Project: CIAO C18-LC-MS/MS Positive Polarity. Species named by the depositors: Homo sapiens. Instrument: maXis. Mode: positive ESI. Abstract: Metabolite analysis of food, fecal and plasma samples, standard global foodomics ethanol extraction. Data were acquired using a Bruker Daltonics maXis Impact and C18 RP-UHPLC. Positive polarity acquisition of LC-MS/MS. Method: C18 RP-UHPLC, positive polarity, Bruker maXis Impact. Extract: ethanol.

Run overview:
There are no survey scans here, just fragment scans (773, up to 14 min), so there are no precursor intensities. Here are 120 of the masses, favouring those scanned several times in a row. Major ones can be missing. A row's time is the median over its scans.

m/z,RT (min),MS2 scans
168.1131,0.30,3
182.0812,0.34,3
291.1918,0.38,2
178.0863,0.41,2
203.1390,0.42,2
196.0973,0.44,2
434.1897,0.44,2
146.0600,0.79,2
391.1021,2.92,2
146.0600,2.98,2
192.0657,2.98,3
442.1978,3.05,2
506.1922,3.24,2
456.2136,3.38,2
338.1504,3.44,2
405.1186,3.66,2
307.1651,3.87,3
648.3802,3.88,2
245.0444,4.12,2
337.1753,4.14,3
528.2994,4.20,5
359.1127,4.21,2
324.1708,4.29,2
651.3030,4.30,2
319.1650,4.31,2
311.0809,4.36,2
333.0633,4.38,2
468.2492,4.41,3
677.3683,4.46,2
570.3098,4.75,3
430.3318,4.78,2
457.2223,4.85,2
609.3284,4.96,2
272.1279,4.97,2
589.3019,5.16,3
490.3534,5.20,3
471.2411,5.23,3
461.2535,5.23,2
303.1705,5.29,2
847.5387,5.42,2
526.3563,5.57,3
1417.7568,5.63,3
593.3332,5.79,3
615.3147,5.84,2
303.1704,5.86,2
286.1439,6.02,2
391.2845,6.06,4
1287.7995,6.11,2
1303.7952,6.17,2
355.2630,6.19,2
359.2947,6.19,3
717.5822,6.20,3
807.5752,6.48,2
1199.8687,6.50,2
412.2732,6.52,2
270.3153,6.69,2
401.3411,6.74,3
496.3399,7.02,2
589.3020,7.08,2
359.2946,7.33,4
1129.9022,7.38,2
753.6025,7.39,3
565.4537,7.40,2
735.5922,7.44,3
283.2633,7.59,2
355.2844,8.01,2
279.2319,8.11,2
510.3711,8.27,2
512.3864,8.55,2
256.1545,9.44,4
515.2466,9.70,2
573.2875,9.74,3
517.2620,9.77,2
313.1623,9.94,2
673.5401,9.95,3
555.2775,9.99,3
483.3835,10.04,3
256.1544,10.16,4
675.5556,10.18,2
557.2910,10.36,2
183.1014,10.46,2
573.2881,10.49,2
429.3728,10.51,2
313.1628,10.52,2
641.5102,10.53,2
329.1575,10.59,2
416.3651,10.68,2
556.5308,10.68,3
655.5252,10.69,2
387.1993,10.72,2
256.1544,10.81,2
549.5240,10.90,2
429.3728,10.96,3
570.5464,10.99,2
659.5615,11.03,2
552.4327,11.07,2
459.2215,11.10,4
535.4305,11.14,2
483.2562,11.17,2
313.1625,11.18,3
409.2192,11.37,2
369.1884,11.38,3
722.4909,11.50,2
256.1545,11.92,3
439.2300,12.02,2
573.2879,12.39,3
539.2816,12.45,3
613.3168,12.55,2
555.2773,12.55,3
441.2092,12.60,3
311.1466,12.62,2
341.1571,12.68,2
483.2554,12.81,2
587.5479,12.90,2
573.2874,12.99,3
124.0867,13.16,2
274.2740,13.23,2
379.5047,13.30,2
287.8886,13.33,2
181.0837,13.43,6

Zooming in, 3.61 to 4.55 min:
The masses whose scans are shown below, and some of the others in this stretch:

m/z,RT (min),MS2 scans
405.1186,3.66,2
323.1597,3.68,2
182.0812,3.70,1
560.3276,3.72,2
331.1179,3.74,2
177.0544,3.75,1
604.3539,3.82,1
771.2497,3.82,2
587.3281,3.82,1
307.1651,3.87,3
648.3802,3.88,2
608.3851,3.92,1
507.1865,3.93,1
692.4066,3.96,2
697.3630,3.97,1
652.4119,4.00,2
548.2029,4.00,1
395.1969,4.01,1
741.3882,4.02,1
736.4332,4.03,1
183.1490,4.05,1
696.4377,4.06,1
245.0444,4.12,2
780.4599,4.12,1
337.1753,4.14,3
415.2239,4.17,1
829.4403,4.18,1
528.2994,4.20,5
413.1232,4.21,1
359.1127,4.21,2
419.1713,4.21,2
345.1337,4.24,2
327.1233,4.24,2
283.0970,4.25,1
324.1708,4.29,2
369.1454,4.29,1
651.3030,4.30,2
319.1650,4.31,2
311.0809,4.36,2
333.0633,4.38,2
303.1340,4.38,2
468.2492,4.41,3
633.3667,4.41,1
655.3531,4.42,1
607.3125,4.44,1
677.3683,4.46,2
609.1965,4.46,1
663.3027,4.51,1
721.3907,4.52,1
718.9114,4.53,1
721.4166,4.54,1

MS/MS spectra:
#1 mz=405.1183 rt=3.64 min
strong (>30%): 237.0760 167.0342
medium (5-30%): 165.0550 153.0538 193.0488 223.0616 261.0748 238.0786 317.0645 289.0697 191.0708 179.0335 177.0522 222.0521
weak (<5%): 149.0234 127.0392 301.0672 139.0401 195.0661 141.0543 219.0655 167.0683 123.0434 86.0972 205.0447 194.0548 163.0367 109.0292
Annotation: C20H21O9+; most likely C20H20O9 as [M+H]+. No structure assigned. (p = 0.90).
Peak assignments: 127.0392 = C6H7O3+; 149.0234 = C8H5O3+; 165.0550 = C9H9O3+; 167.0342 = C8H7O4+; 179.0335 = C9H7O4+; 191.0708 = C11H11O3+; 193.0488 = C10H9O4+; 237.0760 = C12H13O5+

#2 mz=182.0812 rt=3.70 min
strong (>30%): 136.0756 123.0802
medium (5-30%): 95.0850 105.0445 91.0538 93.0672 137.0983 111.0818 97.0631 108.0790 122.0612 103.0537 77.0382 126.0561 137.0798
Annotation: C9H12NO3+; most likely C9H11NO3 as [M+H]+. No structure assigned. (p = 0.94).
Peak assignments: 77.0382 = C6H5+; 91.0538 = C7H7+ (C2H5NO3 lost); 95.0850 = C7H11+ (C2HNO3 lost); 103.0537 = C8H7+ (CH5NO3 lost); 136.0756 = C8H10NO+ (CH2O2 lost)

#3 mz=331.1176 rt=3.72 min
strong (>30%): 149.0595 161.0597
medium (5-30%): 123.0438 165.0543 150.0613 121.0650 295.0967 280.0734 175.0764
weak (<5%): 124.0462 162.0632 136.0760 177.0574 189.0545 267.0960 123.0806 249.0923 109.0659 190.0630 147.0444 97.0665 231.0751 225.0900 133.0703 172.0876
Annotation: C18H19O6+; most likely C18H18O6 as [M+H]+. No structure assigned. (p = 0.94). Class: Furanoid lignans.
Peak assignments: 121.0650 = C8H9O+; 149.0595 = C9H9O2+; 161.0597 = C10H9O2+; 165.0543 = C9H9O3+; 175.0764 = C11H11O2+; 295.0967 = C18H15O4+ (2 H2O lost)
Candidates for C18H18O6 [M+H]+, with the chance of each: 3,4-bis[(3,4-dihydroxyphenyl)methyl]oxolan-2-one, O=C1OCC(Cc2ccc(O)c(O)c2)C1Cc1ccc(O)c(O)c1, p=0.13; O=C1OCC(Cc2cc(O)cc(O)c2)C1Cc1cc(O)cc(O)c1 (in silico), p=0.06; none of these, p=0.81

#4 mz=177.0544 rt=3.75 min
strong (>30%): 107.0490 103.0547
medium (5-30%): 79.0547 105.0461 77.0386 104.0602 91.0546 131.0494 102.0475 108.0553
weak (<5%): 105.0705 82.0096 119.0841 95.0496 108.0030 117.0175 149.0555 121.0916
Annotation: C10H9O3+; most likely C10H8O3 as [M+H]+. No structure assigned. (p = 0.91).
Peak assignments: 77.0386 = C6H5+; 79.0547 = C6H7+ (C4H2O3 lost); 91.0546 = C7H7+ (C3H2O3 lost); 103.0547 = C8H7+ (C2H2O3 lost); 105.0705 = C8H9+ (C2O3 lost); 107.0490 = C7H7O+ (C3H2O2 lost); 131.0494 = C9H7O+ (CH2O2 lost)

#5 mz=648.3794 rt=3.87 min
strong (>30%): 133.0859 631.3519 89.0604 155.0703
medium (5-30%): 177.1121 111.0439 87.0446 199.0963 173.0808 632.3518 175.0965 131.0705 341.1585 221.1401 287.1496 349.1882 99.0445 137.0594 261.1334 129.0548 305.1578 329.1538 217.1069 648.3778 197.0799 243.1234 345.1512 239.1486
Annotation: C28H58NO15+; most likely C28H54O15 as [M+NH4]+. No structure assigned. (p = 0.92).
Peak assignments: 87.0446 = C4H7O2+; 89.0604 = C4H9O2+; 99.0445 = C5H7O2+; 111.0439 = C6H7O2+; 129.0548 = C6H9O3+; 131.0705 = C6H11O3+; 133.0859 = C6H13O3+; 137.0594 = C8H9O2+; 155.0703 = C8H11O3+; 173.0808 = C8H13O4+; 175.0965 = C8H15O4+; 177.1121 = C8H17O4+; 199.0963 = C10H15O4+; 217.1069 = C10H17O5+; 239.1486 = C10H23O6+; 243.1234 = C12H19O5+; 261.1334 = C12H21O6+; 287.1496 = C14H23O6+; 329.1538 = C23H21O2+; 349.1882 = C19H27NO5+•; 648.3778 = C28H58NO15+ (precursor)
Candidates for C28H54O15 [M+NH4]+, with the chance of each: OCCOCCOCCOCCOCCOCCOC1COC2C(OCCOCCOCCOCCOCCO)COC12 (in silico), p=0.08; O=C(O)CCCCC(=O)OCCOCCOCCOCCOCCOCCOCCOCCOCCOCCOCCO, p=0.05; none of these, p=0.87

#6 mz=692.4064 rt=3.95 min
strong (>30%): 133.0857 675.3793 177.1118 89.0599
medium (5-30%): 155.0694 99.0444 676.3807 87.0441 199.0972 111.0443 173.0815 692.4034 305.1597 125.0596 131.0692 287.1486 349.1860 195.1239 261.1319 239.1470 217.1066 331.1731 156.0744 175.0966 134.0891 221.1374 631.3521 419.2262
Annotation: C30H62NO16+; most likely C30H58O16 as [M+NH4]+. No structure assigned. (p = 0.91).
Peak assignments: 87.0441 = C4H7O2+; 89.0599 = C4H9O2+; 99.0444 = C5H7O2+; 111.0443 = C6H7O2+; 125.0596 = C7H9O2+; 133.0857 = C6H13O3+; 155.0694 = C8H11O3+; 173.0815 = C8H13O4+; 175.0966 = C8H15O4+; 177.1118 = C8H17O4+; 195.1239 = C8H19O5+; 199.0972 = C10H15O4+; 217.1066 = C10H17O5+; 287.1486 = C14H23O6+; 305.1597 = C14H25O7+; 349.1860 = C16H29O8+; 675.3793 = C30H59O16+ (NH3 lost); 692.4034 = C30H62NO16+ (precursor)
Candidates for C30H58O16 [M+NH4]+, with the chance of each: OCCOCCOCCOCCOCCOCCOC1COC2C(OCCOCCOCCOCCOCCOCCO)COC12 (in silico), p=0.08; O=C(O)CCCCC(=O)OCCOCCOCCOCCOCCOCCOCCOCCOCCOCCOCCOCCO, p=0.04; O=C(CCCCC(=O)OCCOCCOCCOCCOCCOCCO)OCCOCCOCCOCCOCCOCCO (in silico), p=0.03; none of these, p=0.85

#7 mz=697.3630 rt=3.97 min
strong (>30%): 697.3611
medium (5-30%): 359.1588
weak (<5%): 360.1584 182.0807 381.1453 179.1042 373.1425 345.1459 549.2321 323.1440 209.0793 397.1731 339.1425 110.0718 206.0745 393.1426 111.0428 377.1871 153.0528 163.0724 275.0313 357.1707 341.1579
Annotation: Appears at about the same time as scan 6, and the two masses fit one molecule, C30H58O16, as [M+NH4]+ there and [M+Na]+ here. The ion is then C30H58NaO16+.

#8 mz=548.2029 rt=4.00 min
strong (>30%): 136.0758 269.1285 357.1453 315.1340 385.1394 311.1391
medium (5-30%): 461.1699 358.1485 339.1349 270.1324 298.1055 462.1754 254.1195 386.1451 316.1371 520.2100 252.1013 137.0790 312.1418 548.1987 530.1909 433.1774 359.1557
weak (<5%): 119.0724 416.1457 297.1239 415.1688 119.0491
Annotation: C29H30N3O8+; most likely C29H29N3O8 as [M+H]+. No structure assigned. (p = 0.93). Class: Carboxylic acids and derivatives.
Peak assignments: 119.0491 = C8H7O+; 136.0758 = C8H10NO+; 252.1013 = C16H14NO2+; 269.1285 = C16H17N2O2+; 297.1239 = C17H17N2O3+; 298.1055 = C14H18O7+•; 311.1391 = C18H19N2O3+; 315.1340 = C17H19N2O4+; 339.1349 = C19H19N2O4+; 357.1453 = C19H21N2O5+; 359.1557 = C26H19N2+; 385.1394 = C20H21N2O6+; 416.1457 = C20H22N3O7+; 433.1774 = C25H25N2O5+; 461.1699 = C26H25N2O6+ (C3H5NO2 lost); 548.1987 = C29H30N3O8+ (precursor)
Candidates for C29H29N3O8 [M+H]+, with the chance of each: CC(=O)NC1Cc2ccc(cc2)Oc2cc(ccc2O)CC(C(=O)O)N=C(O)C(Cc2ccc(O)cc2)N=C1O, p=0.18; CC(=O)NC1Cc2cccc(c2)Oc2cc(ccc2O)CC(C(=O)O)NC(=O)C(Cc2ccc(O)cc2)NC1=O, p=0.15; none of these, p=0.67

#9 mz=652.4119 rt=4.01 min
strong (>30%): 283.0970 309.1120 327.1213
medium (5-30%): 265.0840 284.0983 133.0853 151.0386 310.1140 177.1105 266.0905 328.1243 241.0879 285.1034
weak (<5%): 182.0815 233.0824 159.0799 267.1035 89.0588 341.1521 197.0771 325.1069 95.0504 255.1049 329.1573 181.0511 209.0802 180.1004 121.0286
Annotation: Tentatively HO-PEG14-OH, OCCOCCOCCOCCOCCOCCOCCOCCOCCOCCOCCOCCOCCOCCO (C28H58O15, [M+NH4]+). (p = 0.60).
Peak assignments: 89.0588 = C4H9O2+; 133.0853 = C6H13O3+; 151.0386 = C8H7O3+; 159.0799 = C11H11O+; 182.0815 = C9H12NO3+; 283.0970 = C17H15O4+; 309.1120 = C19H17O4+
Candidates for C28H58O15 [M+NH4]+, with the chance of each: HO-PEG14-OH, OCCOCCOCCOCCOCCOCCOCCOCCOCCOCCOCCOCCOCCOCCO, p=0.60; none of these, p=0.40

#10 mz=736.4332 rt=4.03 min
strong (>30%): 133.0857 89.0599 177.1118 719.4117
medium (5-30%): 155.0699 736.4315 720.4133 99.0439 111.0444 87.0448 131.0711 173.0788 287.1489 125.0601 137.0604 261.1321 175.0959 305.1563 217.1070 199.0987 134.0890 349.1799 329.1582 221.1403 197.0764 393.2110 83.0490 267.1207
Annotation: Ion formula probably C32H66NO17+. (p = 0.56).
Peak assignments: 83.0490 = C5H7O+; 87.0448 = C4H7O2+; 89.0599 = C4H9O2+; 99.0439 = C5H7O2+; 111.0444 = C6H7O2+; 125.0601 = C7H9O2+; 131.0711 = C6H11O3+; 133.0857 = C6H13O3+; 137.0604 = C8H9O2+; 155.0699 = C8H11O3+; 175.0959 = C8H15O4+; 177.1118 = C8H17O4+; 217.1070 = C10H17O5+; 287.1489 = C14H23O6+; 349.1799 = C23H25O3+; 736.4315 = C32H66NO17+ (precursor)

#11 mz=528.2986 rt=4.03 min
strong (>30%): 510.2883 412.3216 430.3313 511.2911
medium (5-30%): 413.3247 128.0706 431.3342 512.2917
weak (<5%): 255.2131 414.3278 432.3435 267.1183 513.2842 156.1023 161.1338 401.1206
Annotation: C27H46NO7S+; most likely C27H45NO7S as [M+H]+. No structure assigned.

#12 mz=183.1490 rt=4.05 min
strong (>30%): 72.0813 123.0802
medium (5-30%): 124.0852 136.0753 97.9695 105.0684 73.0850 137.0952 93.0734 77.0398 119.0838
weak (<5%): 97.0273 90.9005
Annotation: Ion formula probably C10H19N2O+. This spectrum alone may not be enough to confirm it. (p = 0.81).
Peak assignments: 72.0813 = C4H10N+

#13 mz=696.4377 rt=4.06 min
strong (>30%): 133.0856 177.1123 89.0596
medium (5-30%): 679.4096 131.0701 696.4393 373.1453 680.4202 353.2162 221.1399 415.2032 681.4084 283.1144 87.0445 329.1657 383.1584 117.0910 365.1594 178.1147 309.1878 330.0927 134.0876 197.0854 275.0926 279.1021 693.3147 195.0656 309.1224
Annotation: [M+NH4]+ of C30H62O16, probably HO-PEG15-OH, OCCOCCOCCOCCOCCOCCOCCOCCOCCOCCOCCOCCOCCOCCOCCO. (p = 0.85). Class: Organooxygen compounds.
Peak assignments: 87.0445 = C4H7O2+; 89.0596 = C4H9O2+; 117.0910 = C6H13O2+; 131.0701 = C6H11O3+; 133.0856 = C6H13O3+; 177.1123 = C8H17O4+; 195.0656 = C10H11O4+; 275.0926 = C15H15O5+; 279.1021 = C18H15O3+; 365.1594 = C19H25O7+; 696.4393 = C30H66NO16+ (precursor)
Candidates for C30H62O16 [M+NH4]+, with the chance of each: HO-PEG15-OH, OCCOCCOCCOCCOCCOCCOCCOCCOCCOCCOCCOCCOCCOCCOCCO, p=0.85; none of these, p=0.15

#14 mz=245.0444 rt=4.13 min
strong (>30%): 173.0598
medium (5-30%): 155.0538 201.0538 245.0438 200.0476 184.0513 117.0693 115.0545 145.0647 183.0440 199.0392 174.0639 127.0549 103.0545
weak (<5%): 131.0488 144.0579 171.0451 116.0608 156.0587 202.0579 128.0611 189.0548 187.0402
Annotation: Tentatively Urolithin C, O=c1oc2cc(O)ccc2c2cc(O)c(O)cc12 or a related isomer (C13H8O5, [M+H]+). (p = 0.64).
Peak assignments: 115.0545 = C9H7+; 127.0549 = C10H7+; 131.0488 = C9H7O+; 145.0647 = C10H9O+ (C3O4 lost); 173.0598 = C11H9O2+ (C2O3 lost); 183.0440 = C12H7O2+ (CH2O3 lost); 184.0513 = C12H8O2+•; 199.0392 = C12H7O3+ (CH2O2 lost); 200.0476 = C12H8O3+•; 201.0538 = C12H9O3+ (CO2 lost); 245.0438 = C13H9O5+ (precursor)
Candidates for C13H8O5 [M+H]+, with the chance of each: Urolithin C, O=c1oc2cc(O)ccc2c2cc(O)c(O)cc12, p=0.25; urolithin M7, O=c1oc2cc(O)ccc2c2c(O)cc(O)cc12, p=0.22; 1,3,8-trihydroxybenzo[c]chromen-6-one, O=c1oc2cc(O)cc(O)c2c2ccc(O)cc12, p=0.14; none of these, p=0.39

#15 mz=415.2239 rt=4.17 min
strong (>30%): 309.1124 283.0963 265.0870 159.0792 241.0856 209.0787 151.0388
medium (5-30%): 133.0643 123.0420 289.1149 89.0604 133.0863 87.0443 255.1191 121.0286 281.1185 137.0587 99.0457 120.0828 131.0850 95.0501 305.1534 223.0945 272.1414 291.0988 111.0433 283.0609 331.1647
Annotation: Small ions: 151.0388 C8H7O3+, 133.0863 C6H13O3+, 87.0443 C4H7O2+.

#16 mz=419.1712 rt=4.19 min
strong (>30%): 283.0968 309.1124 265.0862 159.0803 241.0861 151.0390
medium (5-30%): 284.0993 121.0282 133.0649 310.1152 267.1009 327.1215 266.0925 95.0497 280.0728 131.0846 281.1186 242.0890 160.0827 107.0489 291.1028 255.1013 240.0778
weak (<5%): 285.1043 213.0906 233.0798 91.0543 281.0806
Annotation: Candidate ion formulas, none certain: C23H23N4O4+, score 0.51. Top candidate: [M+H]+ of C23H22N4O4. Under C23H23N4O4+: assigned product ions: 309.1124 C19H17O4+, 291.1028 C19H15O3+, 283.0968 C17H15O4+, 280.0728 C15H10N3O3+, 265.0862 C17H13O3+, 255.1013 C16H15O3+, 241.0861 C15H13O3+, 240.0778 C13H10N3O2+, 213.0906 C14H13O2+, 159.0803 C11H11O+, 151.0390 C8H7O3+, 133.0649 C9H9O+, 121.0282 C7H5O2+, 107.0489 C7H7O+, 95.0497 C6H7O+.

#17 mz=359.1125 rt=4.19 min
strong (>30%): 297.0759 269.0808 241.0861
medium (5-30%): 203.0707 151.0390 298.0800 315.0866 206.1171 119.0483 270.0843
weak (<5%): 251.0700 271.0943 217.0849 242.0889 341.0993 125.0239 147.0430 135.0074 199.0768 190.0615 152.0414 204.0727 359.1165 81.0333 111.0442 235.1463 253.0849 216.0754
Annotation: C19H19O7+; most likely C19H18O7 as [M+H]+. No structure assigned. (p = 0.91).
Peak assignments: 119.0483 = C8H7O+; 151.0390 = C8H7O3+; 203.0707 = C12H11O3+; 241.0861 = C15H13O3+; 251.0700 = C16H11O3+; 269.0808 = C16H13O4+ (C3H6O3 lost); 297.0759 = C17H13O5+ (C2H6O2 lost); 315.0866 = C17H15O6+ (C2H4O lost); 359.1165 = C19H19O7+ (precursor)

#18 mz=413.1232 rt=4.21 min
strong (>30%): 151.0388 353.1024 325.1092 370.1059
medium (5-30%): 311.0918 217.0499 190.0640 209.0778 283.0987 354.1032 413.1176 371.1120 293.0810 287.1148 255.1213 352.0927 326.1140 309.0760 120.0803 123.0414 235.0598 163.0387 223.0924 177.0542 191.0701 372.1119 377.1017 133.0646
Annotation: Losses from the precursor: C2H4O2 to 353.1024. Small ions: 151.0388 C8H7O3+, 133.0646 C9H9O+.

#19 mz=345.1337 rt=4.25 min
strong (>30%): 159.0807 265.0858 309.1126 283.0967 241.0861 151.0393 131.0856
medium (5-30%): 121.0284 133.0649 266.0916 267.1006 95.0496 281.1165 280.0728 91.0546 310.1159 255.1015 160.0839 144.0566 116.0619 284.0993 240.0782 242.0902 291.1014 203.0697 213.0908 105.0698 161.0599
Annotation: Probably not a sample metabolite as such: calcium adduct ion, CaC10H28N3O5Cl+. (p = 0.64)

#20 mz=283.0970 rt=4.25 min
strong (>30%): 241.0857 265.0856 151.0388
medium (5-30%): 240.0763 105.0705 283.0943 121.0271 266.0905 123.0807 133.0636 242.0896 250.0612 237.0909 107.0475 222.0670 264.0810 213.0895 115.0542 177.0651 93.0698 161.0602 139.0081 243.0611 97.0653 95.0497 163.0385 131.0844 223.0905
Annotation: C17H15O4+; most likely C17H14O4 as [M+H]+. No structure assigned. (p = 0.80).
Peak assignments: 93.0698 = C7H9+; 95.0497 = C6H7O+; 97.0653 = C6H9O+; 105.0705 = C8H9+; 115.0542 = C9H7+; 151.0388 = C8H7O3+; 161.0602 = C10H9O2+; 163.0385 = C9H7O3+; 237.0909 = C16H13O2+ (CH2O2 lost); 241.0857 = C15H13O3+ (C2H2O lost); 265.0856 = C17H13O3+ (H2O lost); 283.0943 = C17H15O4+ (precursor)

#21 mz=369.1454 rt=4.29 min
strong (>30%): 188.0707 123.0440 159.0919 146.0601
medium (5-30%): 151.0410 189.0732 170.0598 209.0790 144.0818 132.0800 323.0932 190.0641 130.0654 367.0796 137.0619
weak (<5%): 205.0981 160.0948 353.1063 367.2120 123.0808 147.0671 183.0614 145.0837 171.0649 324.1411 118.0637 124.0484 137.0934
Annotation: C20H21N2O5+; most likely C20H20N2O5 as [M+H]+. No structure assigned. (p = 0.96).
Peak assignments: 130.0654 = C9H8N+; 132.0800 = C9H10N+; 144.0818 = C10H10N+; 146.0601 = C9H8NO+; 159.0919 = C10H11N2+; 170.0598 = C11H8NO+; 188.0707 = C11H10NO2+; 205.0981 = C11H13N2O2+
Candidates for C20H20N2O5 [M+H]+, with the chance of each: O=C(CCc1ccc(O)c(O)c1)NC(Cc1c[nH]c2ccccc12)C(=O)O (in silico), p=0.20; none of these, p=0.80

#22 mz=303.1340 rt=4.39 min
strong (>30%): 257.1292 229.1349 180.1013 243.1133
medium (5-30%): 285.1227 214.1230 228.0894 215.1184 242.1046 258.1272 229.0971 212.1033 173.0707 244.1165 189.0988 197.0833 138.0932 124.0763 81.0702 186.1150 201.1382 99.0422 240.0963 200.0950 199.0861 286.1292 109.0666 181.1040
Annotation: C16H19N2O4+; most likely C16H18N2O4 as [M+H]+. No structure assigned. (p = 0.94).
Peak assignments: 81.0702 = C6H9+; 124.0763 = C7H10NO+; 173.0707 = C10H9N2O+; 180.1013 = C10H14NO2+; 199.0861 = C12H11N2O+; 201.1382 = C13H17N2+; 214.1230 = C14H16NO+ (C2H3NO3 lost); 215.1184 = C13H15N2O+ (C3H4O3 lost); 228.0894 = C13H12N2O2+•; 229.0971 = C13H13N2O2+ (C3H6O2 lost); 242.1046 = C14H14N2O2+•; 243.1133 = C14H15N2O2+ (C2H4O2 lost); 257.1292 = C15H17N2O2+ (CH2O2 lost); 285.1227 = C16H17N2O3+ (H2O lost)

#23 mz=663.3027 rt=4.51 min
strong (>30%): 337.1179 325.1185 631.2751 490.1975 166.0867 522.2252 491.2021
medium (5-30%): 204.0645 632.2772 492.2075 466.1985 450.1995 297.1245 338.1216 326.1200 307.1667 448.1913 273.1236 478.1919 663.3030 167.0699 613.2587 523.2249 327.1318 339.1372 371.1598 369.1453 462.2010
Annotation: C35H43N4O9+; most likely C35H42N4O9 as [M+H]+. No structure assigned. (p = 0.96).
Peak assignments: 166.0867 = C9H12NO2+; 167.0699 = C9H11O3+; 204.0645 = C9H8N4O2+•; 273.1236 = C15H17N2O3+; 297.1245 = C17H17N2O3+; 325.1185 = C18H17N2O4+; 327.1318 = C15H21NO7+•; 337.1179 = C19H17N2O4+; 339.1372 = C22H17N3O+•; 369.1453 = C20H21N2O5+; 371.1598 = C20H23N2O5+; 462.2010 = C23H30N2O8+•; 466.1985 = C25H28N3O6+; 490.1975 = C27H28N3O6+; 631.2751 = C34H39N4O8+ (CH4O lost); 663.3030 = C35H43N4O9+ (precursor)
Candidates for C35H42N4O9 [M+H]+, with the chance of each: COC(=O)C1C(=O)c2c([nH]c(Cc3[nH]c(C=O)c(C)c3CCO)c2C)C1c1[nH]c(CC2NC(=O)C(CCO)=C2C)c(C)c1CCC(=O)O (in silico), p=0.22; none of these, p=0.78

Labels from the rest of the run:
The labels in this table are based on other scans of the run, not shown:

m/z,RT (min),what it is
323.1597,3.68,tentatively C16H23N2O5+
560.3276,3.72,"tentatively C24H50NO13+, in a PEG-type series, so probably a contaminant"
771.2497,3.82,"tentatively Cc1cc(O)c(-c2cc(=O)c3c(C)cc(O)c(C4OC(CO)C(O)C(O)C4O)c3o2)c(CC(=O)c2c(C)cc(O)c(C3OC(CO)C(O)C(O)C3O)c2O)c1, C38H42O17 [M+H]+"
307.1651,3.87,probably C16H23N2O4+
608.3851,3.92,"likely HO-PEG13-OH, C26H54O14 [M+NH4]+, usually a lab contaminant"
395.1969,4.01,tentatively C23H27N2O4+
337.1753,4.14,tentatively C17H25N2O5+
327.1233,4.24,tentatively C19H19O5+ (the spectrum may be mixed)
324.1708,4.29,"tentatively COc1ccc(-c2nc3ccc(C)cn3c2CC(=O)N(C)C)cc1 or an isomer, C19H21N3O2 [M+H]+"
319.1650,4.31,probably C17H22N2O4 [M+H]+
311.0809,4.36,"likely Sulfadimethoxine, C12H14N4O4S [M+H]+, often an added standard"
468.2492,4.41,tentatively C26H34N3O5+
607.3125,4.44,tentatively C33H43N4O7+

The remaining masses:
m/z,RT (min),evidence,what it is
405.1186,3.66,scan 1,probably C20H20O9 [M+H]+
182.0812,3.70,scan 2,probably C9H11NO3 [M+H]+
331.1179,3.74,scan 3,probably C18H18O6 [M+H]+
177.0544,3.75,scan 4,probably C10H8O3 [M+H]+
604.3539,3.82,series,"probably a PEG-type polymer or detergent, one of a series with steps of C2H4O"
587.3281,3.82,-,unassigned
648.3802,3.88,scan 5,"probably C28H54O15 [M+NH4]+, in a PEG-type series, so probably a contaminant"
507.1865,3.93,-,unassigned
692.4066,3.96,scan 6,"probably C30H58O16 [M+NH4]+, in a PEG-type series, so probably a contaminant"
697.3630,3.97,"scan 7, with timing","probably [M+Na]+ of the molecule that gives 692.4066 (C30H58O16), in a PEG-type series, so probably a contaminant"
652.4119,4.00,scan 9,"tentatively HO-PEG14-OH, C28H58O15 [M+NH4]+, usually a lab contaminant"
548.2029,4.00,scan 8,probably C29H29N3O8 [M+H]+
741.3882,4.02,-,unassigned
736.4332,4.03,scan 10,"tentatively C32H66NO17+, in a PEG-type series, so probably a contaminant"
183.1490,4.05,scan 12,tentatively C10H19N2O+
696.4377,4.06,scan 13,"likely HO-PEG15-OH, C30H62O16 [M+NH4]+, usually a lab contaminant"
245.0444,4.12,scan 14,"tentatively Urolithin C or an isomer, C13H8O5 [M+H]+"
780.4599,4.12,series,"probably a PEG-type polymer or detergent, one of a series with steps of C2H4O"
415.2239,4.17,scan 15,unassigned
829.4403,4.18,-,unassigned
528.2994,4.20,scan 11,probably C27H45NO7S [M+H]+
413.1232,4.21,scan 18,unassigned
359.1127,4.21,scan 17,probably C19H18O7 [M+H]+
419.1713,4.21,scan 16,unassigned
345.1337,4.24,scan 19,probably a calcium adduct ion
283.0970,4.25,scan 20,probably C17H14O4 [M+H]+
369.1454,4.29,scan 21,probably C20H20N2O5 [M+H]+
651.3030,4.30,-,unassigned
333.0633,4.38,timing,"probably [M+Na]+ of the molecule that gives 311.0809 (likely Sulfadimethoxine), often an added standard"
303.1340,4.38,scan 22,probably C16H18N2O4 [M+H]+
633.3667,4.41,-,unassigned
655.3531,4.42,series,"probably a PEG-type polymer or detergent, one of a series with steps of C2H4O"
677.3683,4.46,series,"probably a PEG-type polymer or detergent, one of a series with steps of C2H4O"
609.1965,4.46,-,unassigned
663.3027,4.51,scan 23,probably C35H42N4O9 [M+H]+
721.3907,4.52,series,"probably a PEG-type polymer or detergent, one of a series with steps of C2H4O"
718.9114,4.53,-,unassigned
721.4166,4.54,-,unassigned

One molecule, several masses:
- At 3.96 min, 2 masses probably come from one molecule, C30H58O16, in a PEG-type series, so probably a contaminant: 692.4066 [M+NH4]+ and 697.3630 [M+Na]+.
- At 4.36 min, 2 masses probably come from one molecule, likely Sulfadimethoxine (C12H14N4O4S), often an added standard: 311.0809 [M+H]+ and 333.0633 [M+Na]+.